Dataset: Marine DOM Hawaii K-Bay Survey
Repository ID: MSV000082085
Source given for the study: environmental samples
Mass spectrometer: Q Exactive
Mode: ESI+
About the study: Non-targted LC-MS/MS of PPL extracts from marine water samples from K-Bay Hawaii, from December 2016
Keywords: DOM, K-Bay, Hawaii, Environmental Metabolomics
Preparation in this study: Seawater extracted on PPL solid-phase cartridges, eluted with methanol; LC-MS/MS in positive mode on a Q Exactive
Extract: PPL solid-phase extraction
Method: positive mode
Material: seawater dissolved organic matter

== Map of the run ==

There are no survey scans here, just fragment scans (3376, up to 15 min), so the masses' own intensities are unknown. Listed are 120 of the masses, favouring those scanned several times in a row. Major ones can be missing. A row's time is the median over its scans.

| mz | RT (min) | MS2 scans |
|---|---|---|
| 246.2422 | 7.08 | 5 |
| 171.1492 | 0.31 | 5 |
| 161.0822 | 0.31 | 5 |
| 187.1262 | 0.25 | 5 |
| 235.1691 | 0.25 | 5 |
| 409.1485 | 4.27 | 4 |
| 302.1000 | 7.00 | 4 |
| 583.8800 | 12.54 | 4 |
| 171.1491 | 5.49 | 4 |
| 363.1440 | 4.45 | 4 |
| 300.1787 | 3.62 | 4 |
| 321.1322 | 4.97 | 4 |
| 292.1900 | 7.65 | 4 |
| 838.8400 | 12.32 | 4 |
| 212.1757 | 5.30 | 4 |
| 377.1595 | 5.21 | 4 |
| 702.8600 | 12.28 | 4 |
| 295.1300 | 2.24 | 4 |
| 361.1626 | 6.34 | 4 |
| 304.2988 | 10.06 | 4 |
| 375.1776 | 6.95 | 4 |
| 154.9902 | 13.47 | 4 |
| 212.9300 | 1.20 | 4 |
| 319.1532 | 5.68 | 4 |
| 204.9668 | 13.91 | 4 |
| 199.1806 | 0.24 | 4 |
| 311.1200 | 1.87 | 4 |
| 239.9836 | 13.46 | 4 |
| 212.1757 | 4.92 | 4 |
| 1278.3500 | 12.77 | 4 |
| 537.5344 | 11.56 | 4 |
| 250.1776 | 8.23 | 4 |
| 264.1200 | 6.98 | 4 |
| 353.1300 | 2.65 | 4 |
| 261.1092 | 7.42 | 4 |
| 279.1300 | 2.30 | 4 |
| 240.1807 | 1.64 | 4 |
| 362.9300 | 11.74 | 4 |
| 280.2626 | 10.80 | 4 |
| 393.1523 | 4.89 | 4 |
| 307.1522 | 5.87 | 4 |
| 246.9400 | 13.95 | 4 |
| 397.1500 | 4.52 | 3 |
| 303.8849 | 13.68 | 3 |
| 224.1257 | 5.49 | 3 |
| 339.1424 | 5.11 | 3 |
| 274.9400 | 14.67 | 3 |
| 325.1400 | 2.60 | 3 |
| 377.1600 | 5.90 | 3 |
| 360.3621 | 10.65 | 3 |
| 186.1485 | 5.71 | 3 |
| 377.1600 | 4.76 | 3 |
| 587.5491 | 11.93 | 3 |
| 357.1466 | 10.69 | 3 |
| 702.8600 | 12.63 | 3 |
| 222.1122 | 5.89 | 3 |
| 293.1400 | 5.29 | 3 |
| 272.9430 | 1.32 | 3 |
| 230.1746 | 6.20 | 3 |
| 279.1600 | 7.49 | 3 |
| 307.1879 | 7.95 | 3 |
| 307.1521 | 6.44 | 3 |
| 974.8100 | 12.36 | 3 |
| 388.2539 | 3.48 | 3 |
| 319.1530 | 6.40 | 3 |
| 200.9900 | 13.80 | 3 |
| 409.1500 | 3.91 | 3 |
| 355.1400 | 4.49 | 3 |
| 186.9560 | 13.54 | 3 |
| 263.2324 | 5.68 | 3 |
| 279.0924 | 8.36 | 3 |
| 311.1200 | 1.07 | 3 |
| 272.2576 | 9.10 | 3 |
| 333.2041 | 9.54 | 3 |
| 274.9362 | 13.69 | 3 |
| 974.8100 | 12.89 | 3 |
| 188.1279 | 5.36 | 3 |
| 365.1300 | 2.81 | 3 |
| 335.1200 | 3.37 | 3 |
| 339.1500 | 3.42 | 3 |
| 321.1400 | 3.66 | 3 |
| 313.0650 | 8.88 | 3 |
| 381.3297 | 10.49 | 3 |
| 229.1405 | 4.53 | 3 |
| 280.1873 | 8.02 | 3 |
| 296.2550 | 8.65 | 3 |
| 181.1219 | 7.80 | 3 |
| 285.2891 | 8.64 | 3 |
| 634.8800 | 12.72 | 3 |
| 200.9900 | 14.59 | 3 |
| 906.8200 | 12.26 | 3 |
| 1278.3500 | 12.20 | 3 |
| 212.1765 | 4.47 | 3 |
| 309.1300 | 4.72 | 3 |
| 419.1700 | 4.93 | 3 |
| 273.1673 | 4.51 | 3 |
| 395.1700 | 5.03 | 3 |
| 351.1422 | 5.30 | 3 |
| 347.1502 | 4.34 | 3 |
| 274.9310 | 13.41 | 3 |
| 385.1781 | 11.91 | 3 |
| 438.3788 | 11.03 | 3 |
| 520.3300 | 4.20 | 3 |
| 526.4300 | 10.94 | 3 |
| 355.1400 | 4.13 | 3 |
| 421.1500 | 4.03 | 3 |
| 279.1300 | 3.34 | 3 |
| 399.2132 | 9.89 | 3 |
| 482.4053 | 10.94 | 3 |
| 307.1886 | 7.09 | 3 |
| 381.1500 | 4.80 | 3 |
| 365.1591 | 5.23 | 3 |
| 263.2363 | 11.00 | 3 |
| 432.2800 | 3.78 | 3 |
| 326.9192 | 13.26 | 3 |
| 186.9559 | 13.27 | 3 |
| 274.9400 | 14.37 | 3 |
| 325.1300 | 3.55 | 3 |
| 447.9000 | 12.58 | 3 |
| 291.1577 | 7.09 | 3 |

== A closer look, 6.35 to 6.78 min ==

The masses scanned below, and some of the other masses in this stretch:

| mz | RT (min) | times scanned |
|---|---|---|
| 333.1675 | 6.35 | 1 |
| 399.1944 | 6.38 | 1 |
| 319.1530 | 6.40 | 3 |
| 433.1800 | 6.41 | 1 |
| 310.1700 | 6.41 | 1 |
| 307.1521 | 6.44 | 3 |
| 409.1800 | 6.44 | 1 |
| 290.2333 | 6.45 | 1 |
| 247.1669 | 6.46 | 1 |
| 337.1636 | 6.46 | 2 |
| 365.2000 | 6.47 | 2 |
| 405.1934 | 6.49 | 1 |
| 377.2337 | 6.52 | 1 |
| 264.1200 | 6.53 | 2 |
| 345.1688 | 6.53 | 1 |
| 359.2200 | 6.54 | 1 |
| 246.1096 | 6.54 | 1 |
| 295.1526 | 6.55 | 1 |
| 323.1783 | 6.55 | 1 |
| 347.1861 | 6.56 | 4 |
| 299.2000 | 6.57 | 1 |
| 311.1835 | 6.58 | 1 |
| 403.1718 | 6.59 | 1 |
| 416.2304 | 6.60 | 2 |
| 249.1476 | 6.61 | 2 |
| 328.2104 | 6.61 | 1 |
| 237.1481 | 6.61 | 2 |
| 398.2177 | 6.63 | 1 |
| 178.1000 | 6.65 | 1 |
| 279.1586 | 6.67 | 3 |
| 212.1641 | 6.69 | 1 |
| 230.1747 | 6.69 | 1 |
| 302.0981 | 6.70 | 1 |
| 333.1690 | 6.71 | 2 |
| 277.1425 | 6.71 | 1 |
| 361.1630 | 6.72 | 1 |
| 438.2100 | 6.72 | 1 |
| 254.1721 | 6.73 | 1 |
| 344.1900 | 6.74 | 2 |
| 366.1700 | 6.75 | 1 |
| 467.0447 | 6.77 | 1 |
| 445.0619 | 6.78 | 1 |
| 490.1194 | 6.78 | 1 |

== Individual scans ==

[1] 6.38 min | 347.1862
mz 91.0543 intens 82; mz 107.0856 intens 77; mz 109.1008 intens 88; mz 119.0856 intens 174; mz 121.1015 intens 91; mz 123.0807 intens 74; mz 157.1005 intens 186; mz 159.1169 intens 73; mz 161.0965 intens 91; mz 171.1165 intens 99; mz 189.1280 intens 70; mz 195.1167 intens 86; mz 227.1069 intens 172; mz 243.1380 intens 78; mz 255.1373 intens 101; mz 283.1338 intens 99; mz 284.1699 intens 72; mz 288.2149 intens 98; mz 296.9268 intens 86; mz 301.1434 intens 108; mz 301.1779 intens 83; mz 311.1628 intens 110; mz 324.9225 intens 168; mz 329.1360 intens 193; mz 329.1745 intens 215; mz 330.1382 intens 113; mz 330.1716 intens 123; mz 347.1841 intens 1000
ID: Tentative composition C20H27O5+. A better scan would help confirm this.
Peak assignments: 347.1841: C20H27O5+ precursor; 329.1745: C20H25O4+ (H2O lost); 301.1434: C18H21O4+ (C2H6O lost); 283.1338: C18H19O3+; 255.1373: C17H19O2+ (C3H8O3 lost); 243.1380: C16H19O2+; 227.1069: C15H15O2+; 195.1167: C15H15+; 189.1280: C13H17O+; 171.1165: C13H15+; 161.0965: C11H13O+; 159.1169: C12H15+; 157.1005: C12H13+; 123.0807: C8H11O+; 121.1015: C9H13+; 119.0856: C9H11+; 109.1008: C8H13+; 107.0856: C8H11+; 91.0543: C7H7+

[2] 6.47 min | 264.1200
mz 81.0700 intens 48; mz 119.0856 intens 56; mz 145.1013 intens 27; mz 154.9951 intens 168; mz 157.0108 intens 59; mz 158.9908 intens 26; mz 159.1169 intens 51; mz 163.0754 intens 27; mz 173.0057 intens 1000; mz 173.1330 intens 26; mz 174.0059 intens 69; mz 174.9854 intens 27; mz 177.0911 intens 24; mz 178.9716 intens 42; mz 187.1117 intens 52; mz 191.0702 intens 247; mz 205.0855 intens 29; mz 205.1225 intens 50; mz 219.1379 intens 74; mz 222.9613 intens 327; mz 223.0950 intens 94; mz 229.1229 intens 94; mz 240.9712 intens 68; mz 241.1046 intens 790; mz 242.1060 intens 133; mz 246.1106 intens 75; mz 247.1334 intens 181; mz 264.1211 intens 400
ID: Fragments with one fitting formula: 119.0856 C9H11+.

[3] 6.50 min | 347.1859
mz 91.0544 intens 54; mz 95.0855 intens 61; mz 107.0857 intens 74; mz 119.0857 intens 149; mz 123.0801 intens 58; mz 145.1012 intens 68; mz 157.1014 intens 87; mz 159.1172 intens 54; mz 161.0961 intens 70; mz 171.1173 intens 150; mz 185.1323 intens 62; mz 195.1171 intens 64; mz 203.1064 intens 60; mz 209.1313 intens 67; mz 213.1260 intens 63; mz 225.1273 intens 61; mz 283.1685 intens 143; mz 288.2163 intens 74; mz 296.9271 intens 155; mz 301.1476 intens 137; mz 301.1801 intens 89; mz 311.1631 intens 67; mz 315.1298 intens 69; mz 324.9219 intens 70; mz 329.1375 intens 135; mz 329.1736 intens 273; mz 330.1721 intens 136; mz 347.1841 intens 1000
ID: Tentative composition C20H27O5+.
Peak assignments: 347.1841: C20H27O5+ precursor; 329.1736: C20H25O4+ (H2O lost); 311.1631: C20H23O3+ (2 H2O lost); 301.1801: C19H25O3+ (CH2O2 lost); 283.1685: C19H23O2+ (CH2O2 + H2O lost); 225.1273: C16H17O+; 203.1064: C13H15O2+; 195.1171: C15H15+; 185.1323: C14H17+; 171.1173: C13H15+; 161.0961: C11H13O+; 159.1172: C12H15+; 157.1014: C12H13+; 145.1012: C11H13+; 123.0801: C8H11O+; 119.0857: C9H11+; 107.0857: C8H11+; 95.0855: C7H11+; 91.0544: C7H7+

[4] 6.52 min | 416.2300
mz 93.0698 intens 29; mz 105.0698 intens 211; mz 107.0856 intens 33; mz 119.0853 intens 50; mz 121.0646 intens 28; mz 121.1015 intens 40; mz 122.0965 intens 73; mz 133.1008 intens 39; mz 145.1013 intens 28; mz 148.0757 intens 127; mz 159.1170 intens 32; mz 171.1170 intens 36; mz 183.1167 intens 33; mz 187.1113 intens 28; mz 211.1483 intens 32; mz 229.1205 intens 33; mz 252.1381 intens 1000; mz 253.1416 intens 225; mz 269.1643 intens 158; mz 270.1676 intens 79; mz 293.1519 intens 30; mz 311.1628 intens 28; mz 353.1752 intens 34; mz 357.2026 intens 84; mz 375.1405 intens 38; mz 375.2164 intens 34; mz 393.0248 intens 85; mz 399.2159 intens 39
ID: Fragments with one fitting formula: 122.0965 C8H12N+, 119.0853 C9H11+, 105.0698 C8H9+.

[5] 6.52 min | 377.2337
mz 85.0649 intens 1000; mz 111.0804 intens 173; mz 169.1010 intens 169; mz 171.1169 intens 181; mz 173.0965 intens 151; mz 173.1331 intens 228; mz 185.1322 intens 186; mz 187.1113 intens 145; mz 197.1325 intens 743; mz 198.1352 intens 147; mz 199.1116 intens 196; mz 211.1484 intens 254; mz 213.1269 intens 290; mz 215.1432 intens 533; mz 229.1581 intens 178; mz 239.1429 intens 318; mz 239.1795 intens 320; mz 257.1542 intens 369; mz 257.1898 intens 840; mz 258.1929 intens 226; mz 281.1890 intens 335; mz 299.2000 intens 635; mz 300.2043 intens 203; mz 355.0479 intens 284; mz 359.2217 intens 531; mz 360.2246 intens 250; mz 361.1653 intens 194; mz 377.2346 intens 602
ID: Ion C22H33O5+, likely [M+H]+ of C22H32O5; structure open.
Peak assignments: 377.2346: C22H33O5+ precursor; 359.2217: C22H31O4+ (H2O lost); 299.2000: C20H27O2+ (C2H6O3 lost); 281.1890: C20H25O+; 257.1898: C18H25O+; 257.1542: C17H21O2+; 239.1795: C18H23+; 229.1581: C16H21O+; 215.1432: C15H19O+; 213.1269: C15H17O+; 211.1484: C16H19+; 199.1116: C14H15O+; 197.1325: C15H17+; 187.1113: C13H15O+; 185.1322: C14H17+; 173.1331: C13H17+; 173.0965: C12H13O+; 171.1169: C13H15+; 169.1010: C13H13+; 111.0804: C7H11O+; 85.0649: C5H9O+

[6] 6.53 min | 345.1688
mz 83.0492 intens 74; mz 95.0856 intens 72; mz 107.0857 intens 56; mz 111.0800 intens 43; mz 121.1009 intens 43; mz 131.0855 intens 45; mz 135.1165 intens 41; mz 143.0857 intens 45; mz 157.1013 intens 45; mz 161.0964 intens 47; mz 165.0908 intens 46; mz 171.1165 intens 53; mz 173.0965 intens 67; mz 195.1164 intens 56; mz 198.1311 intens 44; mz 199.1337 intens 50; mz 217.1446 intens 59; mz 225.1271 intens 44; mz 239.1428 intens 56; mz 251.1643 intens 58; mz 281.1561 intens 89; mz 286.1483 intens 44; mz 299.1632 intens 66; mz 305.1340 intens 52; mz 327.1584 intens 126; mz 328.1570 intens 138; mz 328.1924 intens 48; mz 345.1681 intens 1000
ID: The ion is C20H25O5+.
Chance of each structure for C20H24O5 [M+H]+: C=C(C)C1CCC2=CC(OC2=O)C2(C)CC2C(=O)C=C(C)C(=O)C1O (6%); CC1CC2(C)C(CC3OC34C(C)C3(C)OC3C3OC324)C2=C1C(=O)OC2 (4%); something else (90%)
Peak assignments: 345.1681: C20H25O5+ precursor; 327.1584: C20H23O4+ (H2O lost); 299.1632: C19H23O3+ (CH2O2 lost); 239.1428: C17H19O+; 225.1271: C16H17O+; 199.1337: C11H19O3+; 195.1164: C15H15+; 173.0965: C12H13O+; 171.1165: C13H15+; 165.0908: C10H13O2+; 161.0964: C11H13O+; 157.1013: C12H13+; 143.0857: C11H11+; 135.1165: C10H15+; 131.0855: C10H11+; 121.1009: C9H13+; 111.0800: C7H11O+; 107.0857: C8H11+; 95.0856: C7H11+; 83.0492: C5H7O+

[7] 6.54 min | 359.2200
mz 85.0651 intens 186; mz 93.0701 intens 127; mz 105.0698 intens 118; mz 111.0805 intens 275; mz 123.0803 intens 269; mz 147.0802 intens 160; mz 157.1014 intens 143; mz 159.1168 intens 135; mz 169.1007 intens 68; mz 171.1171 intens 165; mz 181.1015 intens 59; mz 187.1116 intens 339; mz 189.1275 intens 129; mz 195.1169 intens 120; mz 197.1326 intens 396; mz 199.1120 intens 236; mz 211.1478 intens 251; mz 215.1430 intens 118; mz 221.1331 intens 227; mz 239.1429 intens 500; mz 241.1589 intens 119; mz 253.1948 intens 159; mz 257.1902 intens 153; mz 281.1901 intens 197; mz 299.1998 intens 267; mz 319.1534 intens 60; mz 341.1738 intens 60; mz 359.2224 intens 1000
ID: The ion is C22H31O4+.
Peak assignments: 359.2224: C22H31O4+ precursor; 299.1998: C20H27O2+ (C2H4O2 lost); 281.1901: C20H25O+ (C2H6O3 lost); 257.1902: C18H25O+; 253.1948: C19H25+; 241.1589: C17H21O+; 239.1429: C17H19O+; 215.1430: C15H19O+; 211.1478: C16H19+; 199.1120: C14H15O+; 197.1326: C15H17+; 195.1169: C15H15+; 189.1275: C13H17O+; 187.1116: C13H15O+; 181.1015: C14H13+; 171.1171: C13H15+; 169.1007: C13H13+; 159.1168: C12H15+; 157.1014: C12H13+; 147.0802: C10H11O+; 123.0803: C8H11O+; 111.0805: C7H11O+; 105.0698: C8H9+; 93.0701: C7H9+; 85.0651: C5H9O+

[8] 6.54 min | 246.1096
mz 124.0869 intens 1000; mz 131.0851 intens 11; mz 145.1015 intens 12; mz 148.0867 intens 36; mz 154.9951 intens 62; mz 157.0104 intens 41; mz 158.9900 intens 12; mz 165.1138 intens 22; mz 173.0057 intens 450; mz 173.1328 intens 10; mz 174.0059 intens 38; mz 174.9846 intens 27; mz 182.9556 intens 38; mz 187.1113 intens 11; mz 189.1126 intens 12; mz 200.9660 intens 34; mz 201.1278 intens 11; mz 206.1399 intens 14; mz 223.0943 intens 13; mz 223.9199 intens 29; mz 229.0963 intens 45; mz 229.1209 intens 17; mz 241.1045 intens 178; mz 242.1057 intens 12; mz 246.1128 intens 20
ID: The ion is C12H17NNaO3+. This ion alone may not settle the call.

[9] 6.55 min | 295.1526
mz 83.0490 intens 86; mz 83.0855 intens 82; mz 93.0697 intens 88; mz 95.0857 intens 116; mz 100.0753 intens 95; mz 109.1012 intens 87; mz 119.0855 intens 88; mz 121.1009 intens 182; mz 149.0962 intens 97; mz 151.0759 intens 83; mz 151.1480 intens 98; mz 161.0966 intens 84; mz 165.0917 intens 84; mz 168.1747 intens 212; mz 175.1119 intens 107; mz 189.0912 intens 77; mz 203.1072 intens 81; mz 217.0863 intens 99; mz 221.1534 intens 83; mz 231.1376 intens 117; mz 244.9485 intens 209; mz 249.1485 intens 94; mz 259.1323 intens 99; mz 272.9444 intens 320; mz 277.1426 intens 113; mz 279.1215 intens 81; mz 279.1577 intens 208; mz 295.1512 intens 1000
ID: Losses from the precursor: H2O to 277.1426, 2 H2O to 259.1323, CH2O2 + H2O to 231.1376, C6H10O4 to 149.0962. Fragments with one fitting formula: 151.1480 C11H19+, 151.0759 C9H11O2+, 149.0962 C10H13O+, 121.1009 C9H13+, 119.0855 C9H11+, 109.1012 C8H13+, 95.0857 C7H11+, 93.0697 C7H9+, 83.0855 C6H11+, 83.0490 C5H7O+.

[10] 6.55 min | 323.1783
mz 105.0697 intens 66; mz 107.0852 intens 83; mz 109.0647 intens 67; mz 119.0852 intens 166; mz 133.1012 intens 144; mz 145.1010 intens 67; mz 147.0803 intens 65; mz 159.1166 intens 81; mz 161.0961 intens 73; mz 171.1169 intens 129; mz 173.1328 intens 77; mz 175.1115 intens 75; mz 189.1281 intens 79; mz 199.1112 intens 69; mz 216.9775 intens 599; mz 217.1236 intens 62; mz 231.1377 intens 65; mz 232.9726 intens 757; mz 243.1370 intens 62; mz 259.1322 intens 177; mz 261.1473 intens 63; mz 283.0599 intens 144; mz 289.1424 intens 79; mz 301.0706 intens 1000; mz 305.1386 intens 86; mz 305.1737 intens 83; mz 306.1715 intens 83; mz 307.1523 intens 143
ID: Fragments with one fitting formula: 173.1328 C13H17+, 171.1169 C13H15+, 159.1166 C12H15+, 145.1010 C11H13+, 133.1012 C10H13+, 119.0852 C9H11+, 109.0647 C7H9O+, 107.0852 C8H11+, 105.0697 C8H9+.

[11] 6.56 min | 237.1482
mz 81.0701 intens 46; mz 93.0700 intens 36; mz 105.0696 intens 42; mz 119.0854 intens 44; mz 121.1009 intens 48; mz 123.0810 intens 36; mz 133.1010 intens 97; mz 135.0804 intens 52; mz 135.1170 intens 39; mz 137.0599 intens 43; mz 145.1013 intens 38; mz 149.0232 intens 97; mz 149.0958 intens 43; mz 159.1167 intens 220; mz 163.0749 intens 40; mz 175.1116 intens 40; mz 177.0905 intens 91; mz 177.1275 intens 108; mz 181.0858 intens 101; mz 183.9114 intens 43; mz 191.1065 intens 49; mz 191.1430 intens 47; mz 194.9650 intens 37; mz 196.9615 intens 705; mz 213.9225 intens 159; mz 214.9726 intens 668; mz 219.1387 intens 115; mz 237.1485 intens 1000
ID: Ion C14H21O3+, likely [M+H]+ of C14H20O3; structure open.

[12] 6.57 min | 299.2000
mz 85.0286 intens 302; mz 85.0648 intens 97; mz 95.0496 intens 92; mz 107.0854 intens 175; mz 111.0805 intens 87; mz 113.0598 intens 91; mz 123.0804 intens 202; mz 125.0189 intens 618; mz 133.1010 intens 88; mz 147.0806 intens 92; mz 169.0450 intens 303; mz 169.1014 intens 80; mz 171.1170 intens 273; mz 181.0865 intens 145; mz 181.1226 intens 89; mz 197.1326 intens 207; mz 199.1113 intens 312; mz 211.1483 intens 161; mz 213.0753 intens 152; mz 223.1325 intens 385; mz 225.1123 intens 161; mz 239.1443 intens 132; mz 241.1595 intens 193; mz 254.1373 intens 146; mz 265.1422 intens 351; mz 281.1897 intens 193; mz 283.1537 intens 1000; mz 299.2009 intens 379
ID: Tentative composition C20H27O2+. Much of the strong signal is not assigned to this ion.

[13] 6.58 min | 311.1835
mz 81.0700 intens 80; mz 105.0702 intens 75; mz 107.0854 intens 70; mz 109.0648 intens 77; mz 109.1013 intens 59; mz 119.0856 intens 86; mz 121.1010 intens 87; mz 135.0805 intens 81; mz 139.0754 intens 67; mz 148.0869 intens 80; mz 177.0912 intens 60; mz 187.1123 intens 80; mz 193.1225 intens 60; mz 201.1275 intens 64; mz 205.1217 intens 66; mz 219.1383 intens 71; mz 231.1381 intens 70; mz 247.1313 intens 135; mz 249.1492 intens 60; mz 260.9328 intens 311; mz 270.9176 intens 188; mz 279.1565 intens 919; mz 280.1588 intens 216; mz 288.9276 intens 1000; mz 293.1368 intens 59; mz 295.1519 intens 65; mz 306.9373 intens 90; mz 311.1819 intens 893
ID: Fragments with one fitting formula: 148.0869 C8H10N3+, 135.0805 C9H11O+, 121.1010 C9H13+, 119.0856 C9H11+, 109.1013 C8H13+, 109.0648 C7H9O+, 107.0854 C8H11+, 105.0702 C8H9+, 81.0700 C6H9+.

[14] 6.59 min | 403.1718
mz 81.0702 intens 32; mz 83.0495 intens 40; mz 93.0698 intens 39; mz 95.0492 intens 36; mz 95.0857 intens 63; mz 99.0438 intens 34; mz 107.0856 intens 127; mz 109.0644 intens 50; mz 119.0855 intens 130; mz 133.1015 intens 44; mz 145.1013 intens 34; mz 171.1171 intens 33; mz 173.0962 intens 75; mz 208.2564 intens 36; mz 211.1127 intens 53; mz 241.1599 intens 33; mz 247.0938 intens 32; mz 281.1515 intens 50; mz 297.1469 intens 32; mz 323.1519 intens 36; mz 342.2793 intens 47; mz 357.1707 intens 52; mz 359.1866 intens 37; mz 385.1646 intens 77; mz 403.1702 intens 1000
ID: Fragments with one fitting formula: 171.1171 C13H15+, 145.1013 C11H13+, 133.1015 C10H13+, 119.0855 C9H11+, 107.0856 C8H11+, 95.0857 C7H11+, 95.0492 C6H7O+, 93.0698 C7H9+, 83.0495 C5H7O+, 81.0702 C6H9+.

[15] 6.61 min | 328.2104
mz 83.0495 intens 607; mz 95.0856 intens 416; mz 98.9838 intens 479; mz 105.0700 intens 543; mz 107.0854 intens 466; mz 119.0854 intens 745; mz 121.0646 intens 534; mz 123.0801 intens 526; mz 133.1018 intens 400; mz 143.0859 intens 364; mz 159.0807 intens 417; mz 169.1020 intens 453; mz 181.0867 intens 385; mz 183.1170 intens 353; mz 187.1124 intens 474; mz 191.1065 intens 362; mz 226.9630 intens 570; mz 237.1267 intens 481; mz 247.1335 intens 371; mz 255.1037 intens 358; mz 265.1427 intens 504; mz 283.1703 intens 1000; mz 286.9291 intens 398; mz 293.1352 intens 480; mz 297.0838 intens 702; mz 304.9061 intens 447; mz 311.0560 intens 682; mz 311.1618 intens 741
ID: Tentative composition C17H30NO5+. A better scan would help confirm this.

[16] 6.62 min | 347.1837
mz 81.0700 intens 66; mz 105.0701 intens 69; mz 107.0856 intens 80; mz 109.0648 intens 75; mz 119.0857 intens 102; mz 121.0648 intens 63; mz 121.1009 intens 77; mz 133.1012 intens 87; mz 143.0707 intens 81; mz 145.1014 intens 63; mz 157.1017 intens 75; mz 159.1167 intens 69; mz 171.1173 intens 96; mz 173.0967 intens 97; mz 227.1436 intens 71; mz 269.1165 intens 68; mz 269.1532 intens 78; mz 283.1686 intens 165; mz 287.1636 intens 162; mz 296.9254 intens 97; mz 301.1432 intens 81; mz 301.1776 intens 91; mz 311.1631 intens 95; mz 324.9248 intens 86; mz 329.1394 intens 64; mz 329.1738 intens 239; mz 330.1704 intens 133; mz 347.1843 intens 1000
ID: The ion is C20H27O5+. A better scan would help confirm this.
Peak assignments: 347.1843: C20H27O5+ precursor; 329.1738: C20H25O4+ (H2O lost); 311.1631: C20H23O3+ (2 H2O lost); 301.1432: C18H21O4+ (C2H6O lost); 287.1636: C18H23O3+ (C2H4O2 lost); 283.1686: C19H23O2+ (CH2O2 + H2O lost); 269.1532: C18H21O2+ (C2H6O3 lost); 269.1165: C17H17O3+; 227.1436: C16H19O+; 173.0967: C12H13O+; 171.1173: C13H15+; 159.1167: C12H15+; 157.1017: C12H13+; 145.1014: C11H13+; 143.0707: C7H11O3+; 133.1012: C10H13+; 121.1009: C9H13+; 121.0648: C8H9O+; 119.0857: C9H11+; 109.0648: C7H9O+; 107.0856: C8H11+; 105.0701: C8H9+; 81.0700: C6H9+

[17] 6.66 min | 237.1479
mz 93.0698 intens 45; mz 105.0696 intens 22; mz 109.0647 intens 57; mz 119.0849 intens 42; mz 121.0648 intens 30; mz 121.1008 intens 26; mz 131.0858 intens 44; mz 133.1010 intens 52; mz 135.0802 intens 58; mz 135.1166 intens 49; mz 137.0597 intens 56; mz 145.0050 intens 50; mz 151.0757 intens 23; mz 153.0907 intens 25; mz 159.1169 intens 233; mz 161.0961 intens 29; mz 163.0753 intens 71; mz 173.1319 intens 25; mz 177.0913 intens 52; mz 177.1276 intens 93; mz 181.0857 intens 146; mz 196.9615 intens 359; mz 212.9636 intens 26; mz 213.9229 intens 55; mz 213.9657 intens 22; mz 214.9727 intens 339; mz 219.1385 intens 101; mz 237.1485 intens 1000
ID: Ion C14H21O3+, likely [M+H]+ of C14H20O3; structure open.
Peak assignments: 237.1485: C14H21O3+ precursor; 219.1385: C14H19O2+ (H2O lost); 181.0857: C10H13O3+ (C4H8 lost); 177.1276: C12H17O+ (C2H4O2 lost); 177.0913: C11H13O2+ (C3H8O lost); 173.1319: C13H17+ (CH2O2 + H2O lost); 163.0753: C10H11O2+ (C4H10O lost); 161.0961: C11H13O+ (C3H8O2 lost); 159.1169: C12H15+ (C2H6O3 lost); 153.0907: C9H13O2+ (C5H8O lost); 151.0757: C9H11O2+ (C5H10O lost); 137.0597: C8H9O2+; 135.1166: C10H15+; 135.0802: C9H11O+; 133.1010: C10H13+; 131.0858: C10H11+; 121.1008: C9H13+; 121.0648: C8H9O+; 119.0849: C9H11+; 109.0647: C7H9O+; 105.0696: C8H9+; 93.0698: C7H9+

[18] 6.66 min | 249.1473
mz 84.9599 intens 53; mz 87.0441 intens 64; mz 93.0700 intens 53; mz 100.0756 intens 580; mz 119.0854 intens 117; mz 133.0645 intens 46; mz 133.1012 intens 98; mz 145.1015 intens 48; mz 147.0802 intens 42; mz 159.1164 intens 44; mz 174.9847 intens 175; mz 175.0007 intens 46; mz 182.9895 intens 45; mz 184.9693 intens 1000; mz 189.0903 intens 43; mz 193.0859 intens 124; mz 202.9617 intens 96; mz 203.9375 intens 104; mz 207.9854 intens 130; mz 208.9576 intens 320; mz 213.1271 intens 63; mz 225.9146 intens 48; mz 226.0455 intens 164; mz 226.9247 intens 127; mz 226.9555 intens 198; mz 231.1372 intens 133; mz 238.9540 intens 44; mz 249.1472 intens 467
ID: Ion C15H21O3+, likely [M+H]+ of C15H20O3; structure open. Much of the strong signal is not assigned to this ion.

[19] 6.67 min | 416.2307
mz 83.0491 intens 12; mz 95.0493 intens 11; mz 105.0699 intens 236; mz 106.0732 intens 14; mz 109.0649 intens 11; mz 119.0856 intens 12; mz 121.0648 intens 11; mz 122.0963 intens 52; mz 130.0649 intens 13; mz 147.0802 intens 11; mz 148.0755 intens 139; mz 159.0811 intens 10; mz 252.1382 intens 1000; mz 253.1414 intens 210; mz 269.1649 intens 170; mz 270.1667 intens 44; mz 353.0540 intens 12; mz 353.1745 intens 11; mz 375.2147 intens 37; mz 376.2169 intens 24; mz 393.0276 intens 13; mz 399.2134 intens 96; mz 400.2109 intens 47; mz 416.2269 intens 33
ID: Ion C26H30N3O2+, likely [M+H]+ of C26H29N3O2; structure open.
Chance of each structure for C26H29N3O2 [M+H]+: Molleurea A, O=C(NCCc1ccccc1)NCCc1ccccc1C(=O)NCCc1ccccc1 (46%); NCCc1ccccc1C(=O)NCCc1ccccc1C(=O)NCCc1ccccc1 (in silico) (3%); NCc1ccccc1CC(=O)NCCc1ccccc1C(=O)NCCc1ccccc1 (in silico) (3%); something else (48%)
Peak assignments: 269.1649: C17H21N2O+; 252.1382: C17H18NO+; 148.0755: C9H10NO+; 122.0963: C8H12N+; 105.0699: C8H9+

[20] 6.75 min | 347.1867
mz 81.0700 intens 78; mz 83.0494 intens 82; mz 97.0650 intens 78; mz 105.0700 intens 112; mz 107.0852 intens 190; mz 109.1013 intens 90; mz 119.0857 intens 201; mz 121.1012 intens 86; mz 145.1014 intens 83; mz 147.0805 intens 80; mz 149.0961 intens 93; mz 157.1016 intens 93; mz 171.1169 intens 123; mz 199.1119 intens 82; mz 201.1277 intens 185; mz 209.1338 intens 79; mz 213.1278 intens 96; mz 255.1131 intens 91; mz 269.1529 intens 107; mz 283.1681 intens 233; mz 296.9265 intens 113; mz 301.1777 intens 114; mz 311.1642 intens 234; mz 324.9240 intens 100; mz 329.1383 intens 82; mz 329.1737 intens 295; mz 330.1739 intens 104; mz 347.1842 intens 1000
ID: Fragments with one fitting formula: 171.1169 C13H15+, 157.1016 C12H13+, 149.0961 C10H13O+, 145.1014 C11H13+, 121.1012 C9H13+, 119.0857 C9H11+, 109.1013 C8H13+, 107.0852 C8H11+, 105.0700 C8H9+, 97.0650 C6H9O+, 83.0494 C5H7O+, 81.0700 C6H9+.

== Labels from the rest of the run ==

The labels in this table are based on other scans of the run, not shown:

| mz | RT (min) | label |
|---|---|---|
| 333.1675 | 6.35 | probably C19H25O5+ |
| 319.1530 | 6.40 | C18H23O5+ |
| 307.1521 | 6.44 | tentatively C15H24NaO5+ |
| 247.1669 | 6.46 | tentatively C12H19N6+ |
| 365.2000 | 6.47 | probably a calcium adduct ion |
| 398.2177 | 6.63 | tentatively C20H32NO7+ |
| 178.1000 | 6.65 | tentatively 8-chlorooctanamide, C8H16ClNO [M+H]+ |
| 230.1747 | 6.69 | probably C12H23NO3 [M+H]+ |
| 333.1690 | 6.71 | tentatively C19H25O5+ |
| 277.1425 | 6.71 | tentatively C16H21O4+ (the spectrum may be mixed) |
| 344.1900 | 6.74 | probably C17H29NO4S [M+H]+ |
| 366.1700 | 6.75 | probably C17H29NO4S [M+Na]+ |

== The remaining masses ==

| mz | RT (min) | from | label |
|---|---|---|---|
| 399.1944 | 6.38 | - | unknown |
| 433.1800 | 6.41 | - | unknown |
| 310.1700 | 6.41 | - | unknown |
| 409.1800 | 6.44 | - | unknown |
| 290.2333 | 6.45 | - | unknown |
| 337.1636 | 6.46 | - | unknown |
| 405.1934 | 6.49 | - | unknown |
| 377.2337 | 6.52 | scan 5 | probably C22H32O5 [M+H]+ |
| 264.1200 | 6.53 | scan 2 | unknown |
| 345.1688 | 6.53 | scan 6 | C20H25O5+ |
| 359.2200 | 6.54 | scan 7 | C22H31O4+ |
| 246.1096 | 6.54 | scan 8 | probably C12H17NNaO3+ |
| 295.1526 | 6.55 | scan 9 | unknown |
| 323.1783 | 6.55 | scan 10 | unknown |
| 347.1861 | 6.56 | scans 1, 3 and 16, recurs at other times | tentatively C20H27O5+ (perhaps background, or a peak's tail) |
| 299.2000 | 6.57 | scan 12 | tentatively C20H27O2+ (the spectrum may be mixed) |
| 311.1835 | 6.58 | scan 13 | unknown |
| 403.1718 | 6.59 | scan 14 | unknown |
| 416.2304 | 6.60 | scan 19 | probably C26H29N3O2 [M+H]+ |
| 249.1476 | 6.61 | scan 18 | probably C15H20O3 [M+H]+ (the spectrum may be mixed) |
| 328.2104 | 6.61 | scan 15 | tentatively C17H30NO5+ |
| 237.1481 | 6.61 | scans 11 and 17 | probably C14H20O3 [M+H]+ |
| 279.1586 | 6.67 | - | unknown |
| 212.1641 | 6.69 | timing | probably [M+H-H2O]+ of the molecule that gives 230.1747 (C12H23NO3) |
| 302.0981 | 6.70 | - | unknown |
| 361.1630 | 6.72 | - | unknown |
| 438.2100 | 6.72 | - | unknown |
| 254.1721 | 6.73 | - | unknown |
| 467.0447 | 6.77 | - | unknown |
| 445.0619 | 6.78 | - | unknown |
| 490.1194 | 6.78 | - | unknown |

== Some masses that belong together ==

- At 6.69 min, 2 masses probably come from one molecule, C12H23NO3: 230.1747 [M+H]+ and 212.1641 [M+H-H2O]+.